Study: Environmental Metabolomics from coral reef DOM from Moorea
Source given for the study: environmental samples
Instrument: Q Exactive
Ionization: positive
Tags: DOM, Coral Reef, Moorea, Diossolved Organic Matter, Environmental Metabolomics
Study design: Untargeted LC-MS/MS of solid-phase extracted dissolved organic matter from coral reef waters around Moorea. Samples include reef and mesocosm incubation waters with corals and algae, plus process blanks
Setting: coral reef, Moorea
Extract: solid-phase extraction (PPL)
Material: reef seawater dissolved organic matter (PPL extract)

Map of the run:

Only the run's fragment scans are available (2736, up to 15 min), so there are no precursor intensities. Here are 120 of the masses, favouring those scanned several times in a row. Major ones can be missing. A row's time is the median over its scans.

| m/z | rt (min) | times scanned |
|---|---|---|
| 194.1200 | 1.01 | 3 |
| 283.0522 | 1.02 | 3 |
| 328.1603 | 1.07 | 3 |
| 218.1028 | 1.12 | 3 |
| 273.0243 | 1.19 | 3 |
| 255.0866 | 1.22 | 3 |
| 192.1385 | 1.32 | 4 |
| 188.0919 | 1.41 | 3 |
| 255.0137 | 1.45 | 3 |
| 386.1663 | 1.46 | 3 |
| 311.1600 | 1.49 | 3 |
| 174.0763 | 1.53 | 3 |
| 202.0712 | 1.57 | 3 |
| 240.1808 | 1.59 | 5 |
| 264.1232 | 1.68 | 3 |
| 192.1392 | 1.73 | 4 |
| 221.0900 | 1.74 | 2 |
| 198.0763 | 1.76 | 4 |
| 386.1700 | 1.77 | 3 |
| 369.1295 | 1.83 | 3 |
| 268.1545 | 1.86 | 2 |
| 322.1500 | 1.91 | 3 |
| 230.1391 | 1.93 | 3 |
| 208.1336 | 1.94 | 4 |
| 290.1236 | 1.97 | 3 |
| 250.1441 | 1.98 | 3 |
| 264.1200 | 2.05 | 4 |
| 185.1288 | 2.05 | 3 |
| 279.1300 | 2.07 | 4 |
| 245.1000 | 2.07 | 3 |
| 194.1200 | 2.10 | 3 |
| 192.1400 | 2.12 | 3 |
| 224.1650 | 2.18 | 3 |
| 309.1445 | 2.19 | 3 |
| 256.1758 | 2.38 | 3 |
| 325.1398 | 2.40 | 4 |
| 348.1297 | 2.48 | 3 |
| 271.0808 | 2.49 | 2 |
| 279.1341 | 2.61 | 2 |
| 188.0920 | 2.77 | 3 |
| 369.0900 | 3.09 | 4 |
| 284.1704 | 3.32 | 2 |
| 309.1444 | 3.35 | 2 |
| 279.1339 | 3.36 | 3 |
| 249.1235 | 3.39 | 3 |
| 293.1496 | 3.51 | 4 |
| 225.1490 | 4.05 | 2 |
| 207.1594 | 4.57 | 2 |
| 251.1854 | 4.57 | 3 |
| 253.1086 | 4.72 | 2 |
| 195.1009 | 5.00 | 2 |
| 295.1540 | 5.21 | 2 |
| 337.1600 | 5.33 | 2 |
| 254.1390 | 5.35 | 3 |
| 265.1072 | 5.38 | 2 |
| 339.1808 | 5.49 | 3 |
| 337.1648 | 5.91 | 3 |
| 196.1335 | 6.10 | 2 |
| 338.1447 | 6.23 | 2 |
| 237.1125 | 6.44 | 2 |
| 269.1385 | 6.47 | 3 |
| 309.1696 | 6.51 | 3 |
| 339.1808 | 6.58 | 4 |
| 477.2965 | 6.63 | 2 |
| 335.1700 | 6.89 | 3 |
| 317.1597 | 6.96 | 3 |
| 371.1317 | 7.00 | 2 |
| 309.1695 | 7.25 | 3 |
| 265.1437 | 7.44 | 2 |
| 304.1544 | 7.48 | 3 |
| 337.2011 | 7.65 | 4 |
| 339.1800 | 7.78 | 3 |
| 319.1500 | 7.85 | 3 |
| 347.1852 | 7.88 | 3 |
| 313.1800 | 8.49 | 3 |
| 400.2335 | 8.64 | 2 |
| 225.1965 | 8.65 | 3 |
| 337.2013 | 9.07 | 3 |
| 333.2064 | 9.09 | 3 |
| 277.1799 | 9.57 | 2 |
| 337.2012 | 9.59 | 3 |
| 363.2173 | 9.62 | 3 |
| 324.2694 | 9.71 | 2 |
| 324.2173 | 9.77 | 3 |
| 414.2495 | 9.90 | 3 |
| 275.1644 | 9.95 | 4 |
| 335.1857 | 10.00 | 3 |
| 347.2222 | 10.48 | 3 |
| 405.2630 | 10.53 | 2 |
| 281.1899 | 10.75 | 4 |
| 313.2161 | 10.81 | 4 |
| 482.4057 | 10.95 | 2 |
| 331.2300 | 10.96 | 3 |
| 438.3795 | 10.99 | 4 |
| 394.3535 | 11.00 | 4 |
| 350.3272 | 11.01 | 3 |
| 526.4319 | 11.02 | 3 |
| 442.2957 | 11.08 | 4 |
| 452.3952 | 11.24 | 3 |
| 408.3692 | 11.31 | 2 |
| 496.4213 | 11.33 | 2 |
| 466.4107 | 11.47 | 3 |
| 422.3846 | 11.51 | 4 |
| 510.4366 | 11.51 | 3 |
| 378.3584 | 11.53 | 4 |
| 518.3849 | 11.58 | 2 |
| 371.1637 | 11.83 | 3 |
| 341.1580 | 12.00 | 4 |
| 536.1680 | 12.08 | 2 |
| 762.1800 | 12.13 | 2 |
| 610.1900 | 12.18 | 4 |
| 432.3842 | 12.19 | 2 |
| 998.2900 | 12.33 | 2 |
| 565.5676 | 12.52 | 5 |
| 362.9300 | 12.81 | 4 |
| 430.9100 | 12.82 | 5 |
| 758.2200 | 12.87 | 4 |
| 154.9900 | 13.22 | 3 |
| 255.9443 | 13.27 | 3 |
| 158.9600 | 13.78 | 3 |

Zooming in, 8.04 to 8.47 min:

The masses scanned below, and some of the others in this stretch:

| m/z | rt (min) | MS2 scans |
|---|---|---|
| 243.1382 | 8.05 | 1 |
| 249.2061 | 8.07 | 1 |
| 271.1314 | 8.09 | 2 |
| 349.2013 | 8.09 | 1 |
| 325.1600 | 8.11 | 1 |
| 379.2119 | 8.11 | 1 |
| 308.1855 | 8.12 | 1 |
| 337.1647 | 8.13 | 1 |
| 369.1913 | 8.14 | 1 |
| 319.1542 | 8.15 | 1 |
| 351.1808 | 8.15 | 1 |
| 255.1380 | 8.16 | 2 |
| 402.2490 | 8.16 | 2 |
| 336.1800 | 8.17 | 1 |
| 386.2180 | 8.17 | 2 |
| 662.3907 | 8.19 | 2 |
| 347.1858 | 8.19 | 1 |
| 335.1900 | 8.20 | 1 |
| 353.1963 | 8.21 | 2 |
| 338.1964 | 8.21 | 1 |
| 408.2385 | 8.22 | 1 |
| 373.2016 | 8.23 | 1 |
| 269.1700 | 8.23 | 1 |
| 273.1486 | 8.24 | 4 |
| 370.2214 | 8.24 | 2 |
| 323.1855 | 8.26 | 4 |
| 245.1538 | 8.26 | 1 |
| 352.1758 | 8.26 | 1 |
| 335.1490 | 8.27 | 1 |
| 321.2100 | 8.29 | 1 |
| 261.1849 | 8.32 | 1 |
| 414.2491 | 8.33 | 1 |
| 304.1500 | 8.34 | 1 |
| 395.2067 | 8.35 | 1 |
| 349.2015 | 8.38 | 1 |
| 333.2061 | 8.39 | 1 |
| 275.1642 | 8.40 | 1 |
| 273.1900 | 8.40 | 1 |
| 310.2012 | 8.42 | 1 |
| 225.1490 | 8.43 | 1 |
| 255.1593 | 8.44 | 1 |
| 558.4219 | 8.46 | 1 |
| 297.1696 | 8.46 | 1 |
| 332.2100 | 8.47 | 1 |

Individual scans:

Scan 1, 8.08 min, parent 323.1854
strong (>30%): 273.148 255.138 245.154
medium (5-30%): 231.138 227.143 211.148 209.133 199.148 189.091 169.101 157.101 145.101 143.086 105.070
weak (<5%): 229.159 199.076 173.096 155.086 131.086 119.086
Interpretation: The ion is C18H27O5+. (p = 1.00).
Peak assignments:
  273.148 C17H21O3+
  255.138 C17H19O2+
  245.154 C16H21O2+ loss of C2H6O3
  231.138 C15H19O2+ loss of C3H8O3
  229.159 C16H21O+ loss of C2H6O4
  227.143 C16H19O+
  211.148 C16H19+
  209.133 C16H17+
  199.148 C15H19+
  189.091 C12H13O2+
  173.096 C12H13O+
  169.101 C13H13+
  157.101 C12H13+
  155.086 C12H11+
  143.086 C11H11+
  119.086 C9H11+
  105.070 C8H9+

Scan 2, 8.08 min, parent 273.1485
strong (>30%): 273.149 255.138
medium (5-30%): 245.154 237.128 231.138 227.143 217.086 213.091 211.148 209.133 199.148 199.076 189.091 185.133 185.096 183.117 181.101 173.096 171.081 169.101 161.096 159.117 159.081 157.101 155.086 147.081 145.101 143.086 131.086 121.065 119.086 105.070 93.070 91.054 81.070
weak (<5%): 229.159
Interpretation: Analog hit: parthenolide | C=C1C(=O)OC2C1CCC(C)=CCCC1(C)OC21 | [M+H-H2O]+ | delta +42.0106 | +C2H2O. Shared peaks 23, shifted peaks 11. Ion formula C17H21O3+. Treat the relationship as a lead only.
Peak assignments:
  273.149 C17H21O3+ precursor
  255.138 C17H19O2+ loss of H2O
  245.154 C16H21O2+ loss of CO
  237.128 C17H17O+ loss of 2 H2O
  231.138 C15H19O2+ loss of C2H2O
  229.159 C16H21O+ loss of CO2
  227.143 C16H19O+ loss of CH2O2
  217.086 C13H13O3+ loss of C4H8
  213.091 C14H13O2+ loss of C3H8O
  199.076 C13H11O2+ loss of C4H10O
  189.091 C12H13O2+ loss of C5H8O
  185.133 C14H17+ loss of C3H4O3
  185.096 C13H13O+ loss of C4H8O2
  173.096 C12H13O+
  171.081 C12H11O+
  169.101 C13H13+
  161.096 C11H13O+
  159.117 C12H15+
  159.081 C11H11O+
  157.101 C12H13+
  155.086 C12H11+
  147.081 C10H11O+
  143.086 C11H11+
  121.065 C8H9O+
  119.086 C9H11+
  105.070 C8H9+
  93.070 C7H9+
  91.054 C7H7+
  81.070 C6H9+

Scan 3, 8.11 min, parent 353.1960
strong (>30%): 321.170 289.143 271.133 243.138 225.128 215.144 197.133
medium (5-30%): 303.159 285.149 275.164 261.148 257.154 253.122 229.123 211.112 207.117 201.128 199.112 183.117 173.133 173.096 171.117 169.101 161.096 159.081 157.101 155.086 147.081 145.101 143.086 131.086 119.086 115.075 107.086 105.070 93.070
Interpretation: Ion C19H29O6+, likely [M+H]+ of C19H28O6; structure open. (p = 0.99).
Peak assignments:
  321.170 C18H25O5+ loss of CH4O
  303.159 C18H23O4+
  289.143 C17H21O4+
  285.149 C18H21O3+
  275.164 C17H23O3+ loss of C2H6O3
  271.133 C17H19O3+
  261.148 C16H21O3+ loss of C3H8O3
  257.154 C17H21O2+
  253.122 C17H17O2+
  243.138 C16H19O2+
  225.128 C16H17O+
  215.144 C15H19O+
  207.117 C16H15+
  201.128 C14H17O+
  183.117 C14H15+
  173.133 C13H17+
  173.096 C12H13O+
  171.117 C13H15+
  169.101 C13H13+
  161.096 C11H13O+
  159.081 C11H11O+
  157.101 C12H13+
  155.086 C12H11+
  147.081 C10H11O+
  143.086 C11H11+
  119.086 C9H11+
  115.075 C6H11O2+
  107.086 C8H11+
  105.070 C8H9+
  93.070 C7H9+

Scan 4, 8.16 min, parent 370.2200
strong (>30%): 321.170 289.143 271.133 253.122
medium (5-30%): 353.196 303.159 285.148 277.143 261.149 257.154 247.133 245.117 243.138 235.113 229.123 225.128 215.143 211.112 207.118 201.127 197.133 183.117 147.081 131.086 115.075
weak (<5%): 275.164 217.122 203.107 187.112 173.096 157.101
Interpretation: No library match. Formula: undetermined. By mass alone: 115.075 C6H11O2+.

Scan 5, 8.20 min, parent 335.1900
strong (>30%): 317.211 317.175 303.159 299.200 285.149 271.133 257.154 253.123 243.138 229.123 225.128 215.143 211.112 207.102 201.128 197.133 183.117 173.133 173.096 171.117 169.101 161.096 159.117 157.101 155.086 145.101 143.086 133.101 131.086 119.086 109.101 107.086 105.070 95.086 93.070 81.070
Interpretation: Likely calcium adduct ion: CaC18H31O3+. (p = 0.63)

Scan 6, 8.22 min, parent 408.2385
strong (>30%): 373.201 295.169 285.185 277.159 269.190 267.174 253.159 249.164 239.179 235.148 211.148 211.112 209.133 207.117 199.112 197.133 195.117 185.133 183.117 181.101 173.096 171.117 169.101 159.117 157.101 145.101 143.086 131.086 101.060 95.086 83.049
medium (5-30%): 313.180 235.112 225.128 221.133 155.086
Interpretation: The ion is C22H34NO6+. (p = 1.00).
Peak assignments:
  373.201 C22H29O5+ loss of H2O + NH3
  313.180 C20H25O3+
  295.169 C20H23O2+
  285.185 C19H25O2+
  277.159 C20H21O+
  269.190 C19H25O+
  267.174 C19H23O+
  249.164 C19H21+
  239.179 C18H23+
  221.133 C17H17+
  211.148 C16H19+
  211.112 C15H15O+
  209.133 C16H17+
  207.117 C16H15+
  199.112 C14H15O+
  197.133 C15H17+
  195.117 C15H15+
  185.133 C14H17+
  183.117 C14H15+
  181.101 C14H13+
  173.096 C12H13O+
  171.117 C13H15+
  169.101 C13H13+
  159.117 C12H15+
  157.101 C12H13+
  155.086 C12H11+
  143.086 C11H11+
  101.060 C5H9O2+
  95.086 C7H11+
  83.049 C5H7O+

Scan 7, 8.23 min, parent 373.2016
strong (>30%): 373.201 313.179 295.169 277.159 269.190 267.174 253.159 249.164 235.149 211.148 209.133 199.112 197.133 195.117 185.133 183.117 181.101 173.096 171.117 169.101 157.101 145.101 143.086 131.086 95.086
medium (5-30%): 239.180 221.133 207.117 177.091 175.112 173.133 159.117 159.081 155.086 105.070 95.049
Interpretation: The ion is C22H29O5+. (p = 1.00).
Peak assignments:
  373.201 C22H29O5+ precursor
  313.179 C20H25O3+ loss of C2H4O2
  295.169 C20H23O2+ loss of C2H6O3
  277.159 C20H21O+
  269.190 C19H25O+
  267.174 C19H23O+
  253.159 C18H21O+
  249.164 C19H21+
  239.180 C18H23+
  235.149 C18H19+
  221.133 C17H17+
  211.148 C16H19+
  209.133 C16H17+
  207.117 C16H15+
  199.112 C14H15O+
  197.133 C15H17+
  195.117 C15H15+
  185.133 C14H17+
  183.117 C14H15+
  181.101 C14H13+
  177.091 C11H13O2+
  175.112 C12H15O+
  173.133 C13H17+
  173.096 C12H13O+
  171.117 C13H15+
  169.101 C13H13+
  159.117 C12H15+
  159.081 C11H11O+
  157.101 C12H13+
  155.086 C12H11+
  143.086 C11H11+
  105.070 C8H9+
  95.086 C7H11+
  95.049 C6H7O+

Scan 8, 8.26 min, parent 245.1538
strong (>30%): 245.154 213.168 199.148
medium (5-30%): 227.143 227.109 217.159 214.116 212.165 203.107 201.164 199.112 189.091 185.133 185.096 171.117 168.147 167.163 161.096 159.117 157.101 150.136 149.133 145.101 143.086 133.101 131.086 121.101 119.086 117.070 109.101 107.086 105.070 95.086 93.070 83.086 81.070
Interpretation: Tentative composition C16H21O2+. (p = 0.84).
Peak assignments:
  245.154 C16H21O2+ precursor
  227.143 C16H19O+ loss of H2O
  217.159 C15H21O+ loss of CO
  203.107 C13H15O2+ loss of C3H6
  201.164 C15H21+ loss of CO2
  199.148 C15H19+ loss of CH2O2
  199.112 C14H15O+ loss of C2H6O
  189.091 C12H13O2+ loss of C4H8
  185.133 C14H17+ loss of C2H4O2
  185.096 C13H13O+ loss of C3H8O
  171.117 C13H15+ loss of C3H6O2
  161.096 C11H13O+ loss of C5H8O
  159.117 C12H15+ loss of C4H6O2
  157.101 C12H13+ loss of C4H8O2
  149.133 C11H17+ loss of C5H4O2
  143.086 C11H11+
  133.101 C10H13+
  121.101 C9H13+
  119.086 C9H11+
  117.070 C9H9+
  109.101 C8H13+
  107.086 C8H11+
  105.070 C8H9+
  95.086 C7H11+
  93.070 C7H9+
  83.086 C6H11+
  81.070 C6H9+

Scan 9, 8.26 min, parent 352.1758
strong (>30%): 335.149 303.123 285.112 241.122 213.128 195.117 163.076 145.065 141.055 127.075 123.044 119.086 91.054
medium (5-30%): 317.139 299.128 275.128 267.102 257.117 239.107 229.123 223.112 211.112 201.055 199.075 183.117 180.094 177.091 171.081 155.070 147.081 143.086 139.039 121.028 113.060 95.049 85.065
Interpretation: Ion C18H26NO6+, likely [M+NH4]+ of C18H22O6; structure open. (p = 0.99).
Peak assignments:
  335.149 C18H23O6+ loss of NH3
  317.139 C18H21O5+ loss of H2O + NH3
  303.123 C17H19O5+
  299.128 C18H19O4+ loss of 2 H2O + NH3
  285.112 C17H17O4+
  275.128 C16H19O4+ loss of C2H7NO2
  267.102 C17H15O3+
  257.117 C16H17O3+
  241.122 C16H17O2+
  239.107 C16H15O2+
  229.123 C15H17O2+
  223.112 C16H15O+
  213.128 C15H17O+
  211.112 C15H15O+
  195.117 C15H15+
  183.117 C14H15+
  177.091 C11H13O2+
  171.081 C12H11O+
  163.076 C10H11O2+
  155.070 C8H11O3+
  147.081 C10H11O+
  145.065 C10H9O+
  143.086 C11H11+
  141.055 C7H9O3+
  139.039 C7H7O3+
  127.075 C7H11O2+
  123.044 C7H7O2+
  121.028 C7H5O2+
  119.086 C9H11+
  113.060 C6H9O2+
  95.049 C6H7O+
  91.054 C7H7+
  85.065 C5H9O+

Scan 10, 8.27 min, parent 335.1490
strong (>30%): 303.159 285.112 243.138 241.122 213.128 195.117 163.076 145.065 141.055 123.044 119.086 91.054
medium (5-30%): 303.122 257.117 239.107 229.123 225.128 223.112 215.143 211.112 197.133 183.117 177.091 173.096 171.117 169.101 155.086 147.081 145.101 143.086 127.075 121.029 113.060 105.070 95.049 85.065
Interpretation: Elutes with scan 9, and the two masses fit one molecule, C18H22O6, as [M+NH4]+ there and [M+H]+ here. So this ion is probably C18H23O6+.
Peak assignments:
  303.122 C17H19O5+ loss of CH4O
  285.112 C17H17O4+
  257.117 C16H17O3+ loss of C2H6O3
  243.138 C16H19O2+ loss of C2H4O4
  241.122 C16H17O2+ loss of C2H6O4
  239.107 C16H15O2+
  229.123 C15H17O2+
  225.128 C16H17O+
  223.112 C16H15O+
  215.143 C15H19O+
  213.128 C15H17O+
  211.112 C15H15O+
  197.133 C15H17+
  195.117 C15H15+
  183.117 C14H15+
  177.091 C11H13O2+
  173.096 C12H13O+
  171.117 C13H15+
  169.101 C13H13+
  163.076 C10H11O2+
  155.086 C12H11+
  147.081 C10H11O+
  145.065 C10H9O+
  143.086 C11H11+
  141.055 C7H9O3+
  127.075 C7H11O2+
  123.044 C7H7O2+
  121.029 C7H5O2+
  119.086 C9H11+
  113.060 C6H9O2+
  105.070 C8H9+
  95.049 C6H7O+
  91.054 C7H7+
  85.065 C5H9O+

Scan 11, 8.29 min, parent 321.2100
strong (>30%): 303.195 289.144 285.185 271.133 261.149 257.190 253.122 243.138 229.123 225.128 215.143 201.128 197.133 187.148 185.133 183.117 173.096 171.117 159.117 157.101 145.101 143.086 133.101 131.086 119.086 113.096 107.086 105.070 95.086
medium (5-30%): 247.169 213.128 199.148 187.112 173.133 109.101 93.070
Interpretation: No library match. Formula: undetermined. By mass alone: 173.133 C13H17+, 171.117 C13H15+, 159.117 C12H15+, 157.101 C12H13+, 143.086 C11H11+, 133.101 C10H13+, 119.086 C9H11+, 113.096 C7H13O+, 109.101 C8H13+, 107.086 C8H11+, 105.070 C8H9+, 95.086 C7H11+, 93.070 C7H9+.

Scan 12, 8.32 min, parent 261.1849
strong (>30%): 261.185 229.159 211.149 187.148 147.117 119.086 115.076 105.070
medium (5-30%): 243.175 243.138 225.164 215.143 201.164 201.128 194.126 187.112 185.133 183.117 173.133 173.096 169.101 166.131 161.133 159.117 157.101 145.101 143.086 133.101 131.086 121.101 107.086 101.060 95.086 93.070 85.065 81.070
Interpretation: The ion is C17H25O2+. (p = 1.00).
Peak assignments:
  261.185 C17H25O2+ precursor
  243.175 C17H23O+ loss of H2O
  229.159 C16H21O+ loss of CH4O
  225.164 C17H21+ loss of 2 H2O
  215.143 C15H19O+ loss of C2H6O
  211.149 C16H19+
  201.164 C15H21+ loss of C2H4O2
  201.128 C14H17O+ loss of C3H8O
  187.148 C14H19+ loss of C3H6O2
  187.112 C13H15O+ loss of C4H10O
  185.133 C14H17+ loss of C3H8O2
  183.117 C14H15+
  173.133 C13H17+ loss of C4H8O2
  173.096 C12H13O+ loss of C5H12O
  161.133 C12H17+
  159.117 C12H15+
  157.101 C12H13+
  147.117 C11H15+
  143.086 C11H11+
  133.101 C10H13+
  121.101 C9H13+
  119.086 C9H11+
  115.076 C6H11O2+
  107.086 C8H11+
  105.070 C8H9+
  101.060 C5H9O2+
  95.086 C7H11+
  93.070 C7H9+
  85.065 C5H9O+
  81.070 C6H9+

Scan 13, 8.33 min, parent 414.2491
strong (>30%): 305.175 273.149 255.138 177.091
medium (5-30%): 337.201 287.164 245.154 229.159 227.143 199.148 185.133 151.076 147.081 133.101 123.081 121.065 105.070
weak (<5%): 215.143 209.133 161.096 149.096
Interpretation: Ion C21H36NO7+, likely [M+NH4]+ of C21H32O7; structure open. Much of the strong signal is not assigned to this ion.

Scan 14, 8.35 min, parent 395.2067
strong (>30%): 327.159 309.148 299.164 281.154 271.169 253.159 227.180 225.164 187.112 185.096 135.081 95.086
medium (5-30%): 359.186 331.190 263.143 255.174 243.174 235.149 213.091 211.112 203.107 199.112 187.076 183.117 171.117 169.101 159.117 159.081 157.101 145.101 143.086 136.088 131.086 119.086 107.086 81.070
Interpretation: Ion C21H31O7+, likely [M+H]+ of C21H30O7; structure open. (p = 0.98).
Peak assignments:
  359.186 C21H27O5+ loss of 2 H2O
  331.190 C20H27O4+ loss of CH2O2 + H2O
  327.159 C20H23O4+
  309.148 C20H21O3+
  299.164 C19H23O3+
  281.154 C19H21O2+
  271.169 C18H23O2+
  263.143 C19H19O+
  255.174 C18H23O+
  253.159 C18H21O+
  243.174 C17H23O+
  235.149 C18H19+
  227.180 C17H23+
  225.164 C17H21+
  213.091 C14H13O2+
  211.112 C15H15O+
  203.107 C13H15O2+
  199.112 C14H15O+
  187.112 C13H15O+
  187.076 C12H11O2+
  185.096 C13H13O+
  183.117 C14H15+
  171.117 C13H15+
  169.101 C13H13+
  159.117 C12H15+
  159.081 C11H11O+
  157.101 C12H13+
  143.086 C11H11+
  136.088 C9H12O+•
  135.081 C9H11O+
  119.086 C9H11+
  107.086 C8H11+
  95.086 C7H11+
  81.070 C6H9+

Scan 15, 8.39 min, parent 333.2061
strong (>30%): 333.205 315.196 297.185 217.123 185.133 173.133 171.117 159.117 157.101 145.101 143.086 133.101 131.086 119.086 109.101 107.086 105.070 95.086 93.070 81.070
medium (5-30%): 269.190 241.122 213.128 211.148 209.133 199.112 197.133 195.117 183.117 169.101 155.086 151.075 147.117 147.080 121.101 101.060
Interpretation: The ion is C20H29O4+. (p = 1.00).
Peak assignments:
  333.205 C20H29O4+ precursor
  315.196 C20H27O3+ loss of H2O
  297.185 C20H25O2+ loss of 2 H2O
  269.190 C19H25O+ loss of CH2O2 + H2O
  217.123 C14H17O2+
  213.128 C15H17O+
  211.148 C16H19+
  199.112 C14H15O+
  197.133 C15H17+
  185.133 C14H17+
  183.117 C14H15+
  173.133 C13H17+
  171.117 C13H15+
  169.101 C13H13+
  159.117 C12H15+
  157.101 C12H13+
  155.086 C12H11+
  151.075 C9H11O2+
  147.117 C11H15+
  147.080 C10H11O+
  143.086 C11H11+
  133.101 C10H13+
  121.101 C9H13+
  119.086 C9H11+
  109.101 C8H13+
  107.086 C8H11+
  105.070 C8H9+
  101.060 C5H9O2+
  95.086 C7H11+
  93.070 C7H9+
  81.070 C6H9+

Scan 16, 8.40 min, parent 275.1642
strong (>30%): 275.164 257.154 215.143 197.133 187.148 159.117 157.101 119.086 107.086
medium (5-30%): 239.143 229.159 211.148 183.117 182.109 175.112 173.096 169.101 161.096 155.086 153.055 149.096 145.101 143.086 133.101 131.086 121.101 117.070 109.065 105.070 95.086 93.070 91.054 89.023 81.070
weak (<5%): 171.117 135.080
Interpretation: Level 3: related to the [M+H-H2O]+ ion of 10,12-dihydroxy-9-methyl-4,13-dimethylene-6-oxatricyclo[7.4.0.0<3,7>]tridecan- 5-one, C=C1C(=O)OC2CC3(C)C(O)CC(O)C(=C)C3CC12, with +C2H4 (+28.0313 Da). (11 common, 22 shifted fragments) That gives C17H23O3+. The link is tentative.
Peak assignments:
  275.164 C17H23O3+ precursor
  257.154 C17H21O2+ loss of H2O
  239.143 C17H19O+ loss of 2 H2O
  229.159 C16H21O+ loss of CH2O2
  215.143 C15H19O+ loss of C2H4O2
  211.148 C16H19+ loss of CH2O2 + H2O
  197.133 C15H17+ loss of C2H6O3
  187.148 C14H19+ loss of C3H4O3
  183.117 C14H15+ loss of C3H8O3
  175.112 C12H15O+
  173.096 C12H13O+
  171.117 C13H15+
  169.101 C13H13+
  159.117 C12H15+
  157.101 C12H13+
  155.086 C12H11+
  143.086 C11H11+
  135.080 C9H11O+
  133.101 C10H13+
  121.101 C9H13+
  119.086 C9H11+
  117.070 C9H9+
  109.065 C7H9O+
  107.086 C8H11+
  105.070 C8H9+
  95.086 C7H11+
  93.070 C7H9+
  91.054 C7H7+
  81.070 C6H9+

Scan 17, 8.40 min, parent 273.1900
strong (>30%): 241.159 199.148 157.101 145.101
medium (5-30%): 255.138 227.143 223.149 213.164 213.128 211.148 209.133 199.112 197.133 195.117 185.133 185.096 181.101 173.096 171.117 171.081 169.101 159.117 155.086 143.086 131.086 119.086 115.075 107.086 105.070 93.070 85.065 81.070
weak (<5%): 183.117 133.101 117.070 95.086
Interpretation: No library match. Formula: undetermined. By mass alone: 115.075 C6H11O2+, 85.065 C5H9O+, 81.070 C6H9+.

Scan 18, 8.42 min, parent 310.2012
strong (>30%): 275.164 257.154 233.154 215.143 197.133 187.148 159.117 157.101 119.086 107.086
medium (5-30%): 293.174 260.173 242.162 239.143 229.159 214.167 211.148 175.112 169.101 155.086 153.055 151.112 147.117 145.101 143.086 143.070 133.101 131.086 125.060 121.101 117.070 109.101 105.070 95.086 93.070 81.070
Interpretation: The ion is C17H28NO4+. (p = 1.00).
Peak assignments:
  293.174 C17H25O4+ loss of NH3
  275.164 C17H23O3+ loss of H2O + NH3
  257.154 C17H21O2+ loss of 2 H2O + NH3
  239.143 C17H19O+
  233.154 C15H21O2+ loss of C2H7NO2
  229.159 C16H21O+
  215.143 C15H19O+
  211.148 C16H19+
  197.133 C15H17+
  187.148 C14H19+
  175.112 C12H15O+
  169.101 C13H13+
  159.117 C12H15+
  157.101 C12H13+
  155.086 C12H11+
  153.055 C8H9O3+
  151.112 C10H15O+
  147.117 C11H15+
  143.086 C11H11+
  143.070 C7H11O3+
  133.101 C10H13+
  125.060 C7H9O2+
  121.101 C9H13+
  119.086 C9H11+
  117.070 C9H9+
  109.101 C8H13+
  107.086 C8H11+
  105.070 C8H9+
  95.086 C7H11+
  93.070 C7H9+
  81.070 C6H9+

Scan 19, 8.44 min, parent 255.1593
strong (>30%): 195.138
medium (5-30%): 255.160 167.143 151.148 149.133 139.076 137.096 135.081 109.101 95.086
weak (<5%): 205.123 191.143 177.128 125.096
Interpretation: The ion is C14H23O4+. (p = 0.99).
Peak assignments:
  255.160 C14H23O4+ precursor
  205.123 C13H17O2+
  195.138 C12H19O2+ loss of C2H4O2
  191.143 C13H19O+ loss of CH2O2 + H2O
  177.128 C12H17O+ loss of C2H6O3
  167.143 C11H19O+ loss of C3H4O3
  151.148 C11H19+
  149.133 C11H17+
  139.076 C8H11O2+
  137.096 C9H13O+
  135.081 C9H11O+
  125.096 C8H13O+
  109.101 C8H13+
  95.086 C7H11+

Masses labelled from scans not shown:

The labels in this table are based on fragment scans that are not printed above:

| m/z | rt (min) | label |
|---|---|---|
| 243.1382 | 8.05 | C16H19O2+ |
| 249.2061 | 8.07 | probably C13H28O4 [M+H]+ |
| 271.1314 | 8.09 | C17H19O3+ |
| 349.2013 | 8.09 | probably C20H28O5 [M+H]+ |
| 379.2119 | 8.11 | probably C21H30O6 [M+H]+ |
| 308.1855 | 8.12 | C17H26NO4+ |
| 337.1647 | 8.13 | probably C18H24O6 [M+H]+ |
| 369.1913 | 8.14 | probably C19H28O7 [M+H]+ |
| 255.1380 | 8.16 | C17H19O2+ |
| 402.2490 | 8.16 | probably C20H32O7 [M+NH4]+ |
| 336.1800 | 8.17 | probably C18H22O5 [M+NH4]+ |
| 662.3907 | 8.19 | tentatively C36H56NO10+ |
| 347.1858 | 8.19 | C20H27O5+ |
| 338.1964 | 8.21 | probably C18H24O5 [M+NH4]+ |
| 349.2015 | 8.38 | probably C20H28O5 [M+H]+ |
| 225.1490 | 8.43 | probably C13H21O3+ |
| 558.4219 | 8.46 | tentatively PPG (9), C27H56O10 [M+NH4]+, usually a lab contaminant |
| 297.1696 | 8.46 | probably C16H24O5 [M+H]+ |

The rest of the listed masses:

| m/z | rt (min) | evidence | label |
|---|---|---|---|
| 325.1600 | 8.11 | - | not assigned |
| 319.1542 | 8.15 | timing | probably [M+H]+ of the molecule that gives 336.1800 (C18H22O5) |
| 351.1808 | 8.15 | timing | probably [M+H-H2O]+ of the molecule that gives 369.1913 (C19H28O7) |
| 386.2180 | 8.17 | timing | probably [M+NH4]+ of the molecule that gives 369.1913 (C19H28O7) |
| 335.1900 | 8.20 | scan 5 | probably a calcium adduct ion |
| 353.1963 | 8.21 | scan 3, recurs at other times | probably C19H28O6 [M+H]+ (perhaps background, or a peak's tail) |
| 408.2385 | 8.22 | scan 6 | C22H34NO6+ |
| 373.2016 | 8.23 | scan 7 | C22H29O5+ |
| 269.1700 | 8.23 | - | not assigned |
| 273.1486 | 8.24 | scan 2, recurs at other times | C17H21O3+ (perhaps background, or a peak's tail) |
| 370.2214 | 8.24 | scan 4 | not assigned |
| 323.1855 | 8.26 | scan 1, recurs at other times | C18H27O5+ (perhaps background, or a peak's tail) |
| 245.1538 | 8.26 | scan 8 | tentatively C16H21O2+ |
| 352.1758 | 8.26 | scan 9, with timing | probably [M+NH4]+ of the molecule that gives 335.1490 (C18H22O6) |
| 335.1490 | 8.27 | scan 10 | probably C18H22O6 [M+H]+ |
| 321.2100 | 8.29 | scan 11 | not assigned |
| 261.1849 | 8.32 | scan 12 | C17H25O2+ |
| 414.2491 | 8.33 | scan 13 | probably C21H32O7 [M+NH4]+ (the spectrum may be mixed) |
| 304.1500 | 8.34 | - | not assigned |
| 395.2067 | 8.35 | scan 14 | probably C21H30O7 [M+H]+ |
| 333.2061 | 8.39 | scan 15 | C20H29O4+ |
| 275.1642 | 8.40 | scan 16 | C17H23O3+ |
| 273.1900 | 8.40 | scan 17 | not assigned |
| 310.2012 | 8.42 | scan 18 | C17H28NO4+ |
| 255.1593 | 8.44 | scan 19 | C14H23O4+ |
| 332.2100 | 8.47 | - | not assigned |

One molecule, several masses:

- At 8.14 min, 3 masses probably come from one molecule, C19H28O7: 369.1913 [M+H]+, 386.2180 [M+NH4]+ and 351.1808 [M+H-H2O]+.
- At 8.17 min, 2 masses probably come from one molecule, C18H22O5: 336.1800 [M+NH4]+ and 319.1542 [M+H]+.
- At 8.27 min, 2 masses probably come from one molecule, C18H22O6: 335.1490 [M+H]+ and 352.1758 [M+NH4]+.